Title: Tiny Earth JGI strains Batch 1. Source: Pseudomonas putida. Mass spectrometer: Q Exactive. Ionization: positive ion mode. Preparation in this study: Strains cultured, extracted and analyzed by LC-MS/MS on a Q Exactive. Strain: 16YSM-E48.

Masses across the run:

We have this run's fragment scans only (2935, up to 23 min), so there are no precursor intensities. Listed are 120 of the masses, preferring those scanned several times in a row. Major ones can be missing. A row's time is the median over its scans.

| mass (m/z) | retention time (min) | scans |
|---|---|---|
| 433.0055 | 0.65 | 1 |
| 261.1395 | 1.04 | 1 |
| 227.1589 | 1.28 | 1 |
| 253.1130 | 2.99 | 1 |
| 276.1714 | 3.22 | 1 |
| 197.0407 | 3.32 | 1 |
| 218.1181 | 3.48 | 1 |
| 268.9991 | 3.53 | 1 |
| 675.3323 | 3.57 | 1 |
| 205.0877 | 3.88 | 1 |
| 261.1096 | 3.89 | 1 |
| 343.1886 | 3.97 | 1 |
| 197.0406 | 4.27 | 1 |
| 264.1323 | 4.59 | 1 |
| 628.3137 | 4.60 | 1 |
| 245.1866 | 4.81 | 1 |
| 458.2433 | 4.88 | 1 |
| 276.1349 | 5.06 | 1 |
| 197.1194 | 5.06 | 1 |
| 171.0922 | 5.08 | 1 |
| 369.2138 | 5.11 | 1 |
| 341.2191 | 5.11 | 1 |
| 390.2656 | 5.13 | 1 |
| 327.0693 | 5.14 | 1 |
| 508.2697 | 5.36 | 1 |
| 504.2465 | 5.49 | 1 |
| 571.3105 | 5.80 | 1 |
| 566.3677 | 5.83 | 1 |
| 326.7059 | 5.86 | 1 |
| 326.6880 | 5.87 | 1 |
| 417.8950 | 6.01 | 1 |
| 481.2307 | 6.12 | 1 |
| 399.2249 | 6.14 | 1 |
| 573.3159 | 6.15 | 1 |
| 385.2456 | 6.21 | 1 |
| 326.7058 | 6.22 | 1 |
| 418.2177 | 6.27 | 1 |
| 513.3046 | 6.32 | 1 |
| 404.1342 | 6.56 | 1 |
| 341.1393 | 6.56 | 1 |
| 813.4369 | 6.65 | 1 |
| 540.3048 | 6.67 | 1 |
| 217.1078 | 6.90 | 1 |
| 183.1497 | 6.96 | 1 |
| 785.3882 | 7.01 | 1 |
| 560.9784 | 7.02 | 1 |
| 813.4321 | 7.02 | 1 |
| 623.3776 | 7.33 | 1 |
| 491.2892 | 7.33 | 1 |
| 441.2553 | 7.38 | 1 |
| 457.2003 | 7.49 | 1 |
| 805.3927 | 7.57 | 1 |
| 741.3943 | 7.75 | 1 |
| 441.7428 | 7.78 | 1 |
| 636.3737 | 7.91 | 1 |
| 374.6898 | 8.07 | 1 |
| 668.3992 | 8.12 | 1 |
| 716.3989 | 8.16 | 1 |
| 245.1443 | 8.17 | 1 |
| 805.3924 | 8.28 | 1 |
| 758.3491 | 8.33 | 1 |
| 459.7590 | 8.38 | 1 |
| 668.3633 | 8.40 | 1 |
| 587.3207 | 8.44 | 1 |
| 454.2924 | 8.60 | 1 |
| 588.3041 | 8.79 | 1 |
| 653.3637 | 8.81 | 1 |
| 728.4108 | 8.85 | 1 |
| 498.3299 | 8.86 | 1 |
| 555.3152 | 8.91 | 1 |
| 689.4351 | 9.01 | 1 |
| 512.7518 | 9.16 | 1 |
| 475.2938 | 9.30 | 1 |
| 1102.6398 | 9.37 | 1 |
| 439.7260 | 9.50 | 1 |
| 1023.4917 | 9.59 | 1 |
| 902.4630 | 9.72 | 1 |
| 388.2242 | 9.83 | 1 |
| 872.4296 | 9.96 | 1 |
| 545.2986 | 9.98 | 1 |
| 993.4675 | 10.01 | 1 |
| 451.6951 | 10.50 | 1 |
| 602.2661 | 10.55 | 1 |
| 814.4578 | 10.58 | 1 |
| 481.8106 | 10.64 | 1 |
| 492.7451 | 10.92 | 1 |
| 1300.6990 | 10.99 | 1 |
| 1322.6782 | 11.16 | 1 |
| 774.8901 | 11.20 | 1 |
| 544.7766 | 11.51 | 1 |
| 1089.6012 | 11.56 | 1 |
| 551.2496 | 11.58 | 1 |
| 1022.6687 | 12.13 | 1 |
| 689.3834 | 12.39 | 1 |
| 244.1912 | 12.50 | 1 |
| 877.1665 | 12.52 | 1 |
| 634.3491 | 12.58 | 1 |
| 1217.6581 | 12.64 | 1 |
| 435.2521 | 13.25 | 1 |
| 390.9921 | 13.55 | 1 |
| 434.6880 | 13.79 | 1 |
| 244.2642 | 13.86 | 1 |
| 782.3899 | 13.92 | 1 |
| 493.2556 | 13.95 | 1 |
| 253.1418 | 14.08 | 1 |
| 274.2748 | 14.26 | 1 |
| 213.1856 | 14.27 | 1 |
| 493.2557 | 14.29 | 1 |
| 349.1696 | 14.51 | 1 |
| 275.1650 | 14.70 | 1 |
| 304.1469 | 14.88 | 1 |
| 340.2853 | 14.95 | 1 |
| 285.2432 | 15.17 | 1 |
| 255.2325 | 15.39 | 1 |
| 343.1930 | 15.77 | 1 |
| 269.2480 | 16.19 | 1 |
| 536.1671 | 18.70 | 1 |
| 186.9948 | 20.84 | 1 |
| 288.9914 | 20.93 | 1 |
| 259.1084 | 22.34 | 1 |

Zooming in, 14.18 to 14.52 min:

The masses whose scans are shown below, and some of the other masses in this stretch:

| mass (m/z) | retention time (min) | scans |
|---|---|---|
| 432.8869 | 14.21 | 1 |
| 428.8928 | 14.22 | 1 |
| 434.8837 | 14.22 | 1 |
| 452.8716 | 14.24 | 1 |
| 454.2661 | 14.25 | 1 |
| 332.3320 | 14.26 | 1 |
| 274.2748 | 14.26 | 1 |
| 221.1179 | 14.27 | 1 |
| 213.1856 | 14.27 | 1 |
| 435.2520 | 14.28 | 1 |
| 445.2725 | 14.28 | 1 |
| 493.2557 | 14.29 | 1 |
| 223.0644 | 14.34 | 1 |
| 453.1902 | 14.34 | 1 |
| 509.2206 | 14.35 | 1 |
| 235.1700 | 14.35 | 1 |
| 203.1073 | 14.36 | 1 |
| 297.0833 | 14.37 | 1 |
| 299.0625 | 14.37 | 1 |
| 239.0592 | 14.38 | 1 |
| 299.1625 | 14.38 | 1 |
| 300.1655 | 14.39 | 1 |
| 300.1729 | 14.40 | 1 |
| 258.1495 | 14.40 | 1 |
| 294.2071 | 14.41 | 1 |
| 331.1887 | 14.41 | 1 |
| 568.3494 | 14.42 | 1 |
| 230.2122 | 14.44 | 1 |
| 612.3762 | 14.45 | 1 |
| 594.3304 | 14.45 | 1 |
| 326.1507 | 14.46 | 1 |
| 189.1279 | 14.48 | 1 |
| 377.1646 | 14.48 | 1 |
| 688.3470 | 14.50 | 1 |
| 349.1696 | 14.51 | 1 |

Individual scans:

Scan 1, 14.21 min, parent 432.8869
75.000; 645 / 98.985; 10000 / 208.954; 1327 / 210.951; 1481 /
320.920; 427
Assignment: Likely inorganic or metal-containing ion. (p = 0.80)

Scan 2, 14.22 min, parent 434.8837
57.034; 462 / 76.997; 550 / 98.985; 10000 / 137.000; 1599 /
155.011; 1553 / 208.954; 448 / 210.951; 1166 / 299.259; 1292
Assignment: Likely inorganic or metal-containing ion. A better scan would help confirm this. (p = 0.78)

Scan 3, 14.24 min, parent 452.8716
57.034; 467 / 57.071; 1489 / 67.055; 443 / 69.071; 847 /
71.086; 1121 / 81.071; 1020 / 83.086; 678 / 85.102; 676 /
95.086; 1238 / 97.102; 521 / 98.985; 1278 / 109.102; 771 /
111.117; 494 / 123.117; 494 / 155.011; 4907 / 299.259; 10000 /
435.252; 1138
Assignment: Low-mass fragments fit 109.102 C8H13+, 97.102 C7H13+, 95.086 C7H11+, 85.102 C6H13+.

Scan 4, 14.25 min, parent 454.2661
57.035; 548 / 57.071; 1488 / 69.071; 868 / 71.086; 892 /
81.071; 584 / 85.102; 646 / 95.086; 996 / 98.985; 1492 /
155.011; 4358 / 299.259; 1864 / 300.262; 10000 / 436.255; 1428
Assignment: Ion formula probably C21H42O8P+. What was isolated is the M+1 isotope of that ion.

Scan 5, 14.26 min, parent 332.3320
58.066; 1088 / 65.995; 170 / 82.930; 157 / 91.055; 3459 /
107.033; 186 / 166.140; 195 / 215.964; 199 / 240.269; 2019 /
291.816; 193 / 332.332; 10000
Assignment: [M]+ of C23H42N: Benzyl-dimethyl-tetradecylammonium, CCCCCCCCCCCCCC[N+](C)(C)Cc1ccccc1, or an isomer much like it. (p = 0.95). Class: Benzene and substituted derivatives.
Peak assignments: 58.066: C3H8N+; 91.055: C7H7+; 240.269: C16H34N+; 332.332: C23H42N+ precursor

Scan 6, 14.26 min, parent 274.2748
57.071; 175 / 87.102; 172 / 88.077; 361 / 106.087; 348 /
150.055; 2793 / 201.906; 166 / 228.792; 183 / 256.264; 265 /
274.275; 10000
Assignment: The ion is C16H36NO2+.

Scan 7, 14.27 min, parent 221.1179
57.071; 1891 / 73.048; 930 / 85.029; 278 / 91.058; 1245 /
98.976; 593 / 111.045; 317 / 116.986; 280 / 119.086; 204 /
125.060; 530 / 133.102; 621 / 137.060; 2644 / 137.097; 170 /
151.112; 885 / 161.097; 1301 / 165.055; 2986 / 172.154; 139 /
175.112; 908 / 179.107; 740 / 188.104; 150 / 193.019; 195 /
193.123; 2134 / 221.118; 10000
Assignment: The ion is C13H17O3+. (p = 1.00).
Peak assignments: 57.071: C4H9+; 85.029: C4H5O2+; 111.045: C6H7O2+; 119.086: C9H11+; 125.060: C7H9O2+; 133.102: C10H13+; 137.060: C8H9O2+; 137.097: C9H13O+; 151.112: C10H15O+; 161.097: C11H13O+; 165.055: C9H9O3+; 175.112: C12H15O+; 179.107: C11H15O2+; 193.123: C12H17O2+; 221.118: C13H17O3+ precursor

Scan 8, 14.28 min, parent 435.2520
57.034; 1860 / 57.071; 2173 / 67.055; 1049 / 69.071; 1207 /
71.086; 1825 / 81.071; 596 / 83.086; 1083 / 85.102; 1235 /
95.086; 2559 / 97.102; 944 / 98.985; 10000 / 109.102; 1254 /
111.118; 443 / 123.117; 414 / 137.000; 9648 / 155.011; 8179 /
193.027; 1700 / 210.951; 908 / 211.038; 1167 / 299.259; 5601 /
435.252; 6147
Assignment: A weak lead: LPG 15:0, C21H43O9P, [M+H-2H2O]+. (p = 0.63).
Peak assignments: 57.034: C3H5O+; 57.071: C4H9+; 67.055: C5H7+; 69.071: C5H9+; 71.086: C5H11+; 81.071: C6H9+; 83.086: C6H11+; 85.102: C6H13+; 95.086: C7H11+; 97.102: C7H13+; 98.985: H4O4P+; 109.102: C8H13+; 111.118: C8H15+; 123.117: C9H15+; 137.000: C3H6O4P+; 155.011: C3H8O5P+; 193.027: C6H10O5P+; 211.038: C6H12O6P+; 299.259: C18H35O3+; 435.252: C21H40O7P+ precursor

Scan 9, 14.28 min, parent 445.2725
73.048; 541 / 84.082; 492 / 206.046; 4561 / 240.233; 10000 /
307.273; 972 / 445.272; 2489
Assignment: Likely CCCCCCCCCCCC(=O)NCCC[N+](C)(C)CC(O)CS(=O)(=O)[O-] or a close isomer (C20H42N2O5S, [M+Na]+). (p = 0.77). Class: Fatty Acyls.
Peak assignments: 84.082: C5H10N+; 240.233: C15H30NO+; 307.273: C17H36N2NaO+; 445.272: C20H42N2NaO5S+ precursor

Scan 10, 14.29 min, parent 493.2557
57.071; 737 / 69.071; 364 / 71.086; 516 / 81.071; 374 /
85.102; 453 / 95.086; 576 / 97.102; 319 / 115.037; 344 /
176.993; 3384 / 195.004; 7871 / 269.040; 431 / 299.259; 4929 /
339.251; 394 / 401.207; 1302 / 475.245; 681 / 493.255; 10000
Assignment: Lipid LPG 15:0 (C21H43O9P, [M+Na]+); chains and positions are not fixed. (p = 0.93).
Peak assignments: 57.071: C4H9+; 69.071: C5H9+; 71.086: C5H11+; 81.071: C6H9+; 85.102: C6H13+; 95.086: C7H11+; 97.102: C7H13+; 115.037: C3H8NaO3+; 176.993: C3H7NaO5P+; 195.004: C3H9NaO6P+; 269.040: C6H15NaO8P+; 299.259: C18H35O3+; 339.251: C18H36NaO4+; 401.207: C18H35NaO6P+; 475.245: C21H41NaO8P+; 493.255: C21H43NaO9P+ precursor

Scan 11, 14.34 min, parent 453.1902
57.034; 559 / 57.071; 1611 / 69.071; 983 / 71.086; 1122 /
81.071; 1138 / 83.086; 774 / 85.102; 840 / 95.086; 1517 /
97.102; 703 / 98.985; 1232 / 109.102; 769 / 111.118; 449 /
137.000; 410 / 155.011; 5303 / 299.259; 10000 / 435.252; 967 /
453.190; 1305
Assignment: Low-mass fragments fit 109.102 C8H13+, 97.102 C7H13+, 95.086 C7H11+, 85.102 C6H13+, 83.086 C6H11+.

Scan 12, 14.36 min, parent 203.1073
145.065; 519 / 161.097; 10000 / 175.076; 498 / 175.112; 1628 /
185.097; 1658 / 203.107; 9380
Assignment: The ion is C13H15O2+. (p = 1.00).
Peak assignments: 145.065: C10H9O+; 161.097: C11H13O+; 175.076: C11H11O2+; 175.112: C12H15O+; 185.097: C13H13O+; 203.107: C13H15O2+ precursor

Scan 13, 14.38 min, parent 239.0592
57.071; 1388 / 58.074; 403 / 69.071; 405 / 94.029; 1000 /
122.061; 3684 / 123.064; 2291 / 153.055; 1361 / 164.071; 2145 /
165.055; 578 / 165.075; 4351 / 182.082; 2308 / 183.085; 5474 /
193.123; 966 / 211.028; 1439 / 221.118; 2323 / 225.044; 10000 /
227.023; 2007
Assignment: Losses from the precursor: C2H4 to 211.028. Low-mass fragments fit 122.061 C7H8NO+, 94.029 C5H4NO+.

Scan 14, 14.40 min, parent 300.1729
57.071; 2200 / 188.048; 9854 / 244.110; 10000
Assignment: C15H27NO3P+; most likely C15H26NO3P as [M+H]+. No structure assigned. (p = 0.85).
Peak assignments: 57.071: C4H9+; 188.048: C7H11NO3P+; 244.110: C11H19NO3P+

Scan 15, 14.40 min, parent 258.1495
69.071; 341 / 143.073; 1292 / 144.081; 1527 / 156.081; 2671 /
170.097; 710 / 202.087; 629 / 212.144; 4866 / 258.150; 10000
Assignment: C16H20NO2+; most likely C16H19NO2 as [M+H]+. No structure assigned. (p = 0.99). Class: Carboxylic acids and derivatives.
Peak assignments: 69.071: C5H9+; 143.073: C10H9N+•; 144.081: C10H10N+; 156.081: C11H10N+; 170.097: C12H12N+; 202.087: C12H12NO2+; 212.144: C15H18N+; 258.150: C16H20NO2+ precursor
Chance of each structure for C16H19NO2 [M+H]+: 4-methyl-2-(naphthalen-2-ylamino)pentanoic acid, CC(C)CC(Nc1ccc2ccccc2c1)C(=O)O 16%; none of these 84%

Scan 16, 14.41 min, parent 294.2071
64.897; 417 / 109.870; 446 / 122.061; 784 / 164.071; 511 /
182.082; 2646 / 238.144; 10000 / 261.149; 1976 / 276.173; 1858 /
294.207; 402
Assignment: C17H28NO3+; most likely C17H27NO3 as [M+H]+. No structure assigned. (p = 0.96).
Peak assignments: 122.061: C7H8NO+; 164.071: C9H10NO2+; 182.082: C9H12NO3+; 238.144: C13H20NO3+; 276.173: C17H24O3+•; 294.207: C17H28NO3+ precursor

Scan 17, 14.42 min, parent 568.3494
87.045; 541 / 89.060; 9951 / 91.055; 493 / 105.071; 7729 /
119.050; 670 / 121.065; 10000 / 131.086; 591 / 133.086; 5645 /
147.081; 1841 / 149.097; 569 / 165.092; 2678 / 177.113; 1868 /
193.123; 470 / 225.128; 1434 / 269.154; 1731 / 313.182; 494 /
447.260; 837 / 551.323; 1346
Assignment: The ion is C30H50NO9+. (p = 0.92).
Peak assignments: 87.045: C4H7O2+; 89.060: C4H9O2+; 91.055: C7H7+; 105.071: C8H9+; 119.050: C8H7O+; 121.065: C8H9O+; 131.086: C10H11+; 133.086: C6H13O3+; 147.081: C10H11O+; 149.097: C10H13O+; 165.092: C10H13O2+; 177.113: C8H17O4+; 193.123: C12H17O2+; 225.128: C16H17O+; 269.154: C18H21O2+; 447.260: C22H39O9+; 551.323: C30H47O9+

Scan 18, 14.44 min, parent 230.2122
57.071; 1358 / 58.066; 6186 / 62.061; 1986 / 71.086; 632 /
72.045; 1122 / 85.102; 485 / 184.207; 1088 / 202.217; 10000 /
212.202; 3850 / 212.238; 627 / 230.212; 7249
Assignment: C13H28NO2+; most likely C13H27NO2 as [M+H]+. No structure assigned. (p = 0.91).
Peak assignments: 57.071: C4H9+; 58.066: C3H8N+; 62.061: C2H8NO+; 71.086: C5H11+; 72.045: C3H6NO+; 85.102: C6H13+; 184.207: C12H26N+; 202.217: C12H28NO+; 212.202: C13H26NO+; 230.212: C13H28NO2+ precursor

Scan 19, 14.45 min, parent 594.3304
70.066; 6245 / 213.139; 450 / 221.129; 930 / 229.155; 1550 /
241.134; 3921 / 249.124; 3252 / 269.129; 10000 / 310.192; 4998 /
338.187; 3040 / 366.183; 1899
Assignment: C32H44N5O6+; most likely C32H43N5O6 as [M+H]+. No structure assigned. (p = 0.92).
Peak assignments: 70.066: C4H8N+; 213.139: C14H17N2+; 221.129: C12H17N2O2+; 229.155: C11H21N2O3+; 241.134: C15H17N2O+; 249.124: C13H17N2O3+; 269.129: C16H17N2O2+; 310.192: C19H24N3O+; 338.187: C20H24N3O2+; 366.183: C21H24N3O3+

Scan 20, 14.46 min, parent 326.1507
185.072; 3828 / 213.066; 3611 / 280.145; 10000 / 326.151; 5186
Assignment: C18H20N3O3+; most likely C18H19N3O3 as [M+H]+. No structure assigned. (p = 1.00).
Peak assignments: 185.072: C11H9N2O+; 213.066: C12H9N2O2+; 280.145: C17H18N3O+; 326.151: C18H20N3O3+ precursor
Chance of each structure for C18H19N3O3 [M+H]+: CCC(C)C(NC(=O)c1cc2c(cn1)[nH]c1ccccc12)C(=O)O 5%; CC(C)CC(NC(=O)c1nccc2c1[nH]c1ccccc12)C(=O)O (in silico) 4%; CC(C)CC(NC(=O)c1cc2c(cn1)[nH]c1ccccc12)C(=O)O 3%; none of these 88%

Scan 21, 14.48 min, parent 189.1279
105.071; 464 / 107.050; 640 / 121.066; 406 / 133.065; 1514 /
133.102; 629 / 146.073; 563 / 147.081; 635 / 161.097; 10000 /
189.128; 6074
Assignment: The ion is C13H17O+. (p = 1.00).
Peak assignments: 105.071: C8H9+; 107.050: C7H7O+; 121.066: C8H9O+; 133.065: C9H9O+; 133.102: C10H13+; 147.081: C10H11O+; 161.097: C11H13O+; 189.128: C13H17O+ precursor

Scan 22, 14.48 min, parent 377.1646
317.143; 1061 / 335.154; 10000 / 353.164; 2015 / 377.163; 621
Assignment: Losses from the precursor: C2H2O to 335.154, C2H4O2 to 317.143. Ranked ion formulas (unconfirmed): C17H29O7S+, score 0.14.

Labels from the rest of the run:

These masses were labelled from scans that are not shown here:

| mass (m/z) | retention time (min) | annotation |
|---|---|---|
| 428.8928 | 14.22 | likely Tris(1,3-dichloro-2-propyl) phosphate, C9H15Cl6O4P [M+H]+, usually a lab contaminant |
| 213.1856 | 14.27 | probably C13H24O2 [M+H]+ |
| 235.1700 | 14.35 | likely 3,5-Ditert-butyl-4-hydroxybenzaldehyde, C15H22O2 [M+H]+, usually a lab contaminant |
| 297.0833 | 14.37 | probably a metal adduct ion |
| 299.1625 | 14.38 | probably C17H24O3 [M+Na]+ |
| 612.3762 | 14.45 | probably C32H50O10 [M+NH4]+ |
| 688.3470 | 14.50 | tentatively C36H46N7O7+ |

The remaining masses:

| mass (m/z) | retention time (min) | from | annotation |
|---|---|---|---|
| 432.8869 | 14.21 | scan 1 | probably an inorganic or metal-containing ion |
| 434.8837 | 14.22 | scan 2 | probably an inorganic or metal-containing ion |
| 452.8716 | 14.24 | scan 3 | not assigned |
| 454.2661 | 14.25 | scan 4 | perhaps an isotope peak of C21H42O8P+ |
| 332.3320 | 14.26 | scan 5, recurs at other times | Benzyl-dimethyl-tetradecylammonium or an isomer, C23H42N [M]+, usually a lab contaminant (perhaps background, or a peak's tail) |
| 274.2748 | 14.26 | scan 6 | probably C16H36NO2+ |
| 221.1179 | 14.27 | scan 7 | C13H17O3+ |
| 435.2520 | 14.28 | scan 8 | tentatively LPG 15:0, C21H43O9P [M+H-2H2O]+ |
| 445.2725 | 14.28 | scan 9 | likely CCCCCCCCCCCC(=O)NCCC[N+](C)(C)CC(O)CS(=O)(=O)[O-] or an isomer, C20H42N2O5S [M+Na]+, usually a lab contaminant |
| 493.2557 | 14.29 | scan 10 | LPG 15:0, C21H43O9P [M+Na]+ |
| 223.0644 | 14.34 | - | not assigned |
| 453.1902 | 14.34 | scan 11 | not assigned |
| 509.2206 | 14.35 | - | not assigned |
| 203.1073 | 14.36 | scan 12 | C13H15O2+ |
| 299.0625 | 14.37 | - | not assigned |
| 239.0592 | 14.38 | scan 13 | not assigned |
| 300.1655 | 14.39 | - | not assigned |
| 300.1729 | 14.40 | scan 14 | probably C15H26NO3P [M+H]+ |
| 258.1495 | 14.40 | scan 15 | probably C16H19NO2 [M+H]+ |
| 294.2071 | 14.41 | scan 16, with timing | probably [M+NH4]+ of the molecule that gives 299.1625 (C17H24O3) |
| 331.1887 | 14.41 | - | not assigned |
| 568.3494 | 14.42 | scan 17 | C30H50NO9+ |
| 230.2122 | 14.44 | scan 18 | probably C13H27NO2 [M+H]+ |
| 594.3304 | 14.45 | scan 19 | probably C32H43N5O6 [M+H]+ |
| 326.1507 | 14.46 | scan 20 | probably C18H19N3O3 [M+H]+ |
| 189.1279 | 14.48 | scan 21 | C13H17O+ |
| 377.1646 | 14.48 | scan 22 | not assigned |
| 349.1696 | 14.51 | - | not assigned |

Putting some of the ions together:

- At 14.38 min, 2 masses probably come from one molecule, C17H24O3: 299.1625 [M+Na]+ and 294.2071 [M+NH4]+.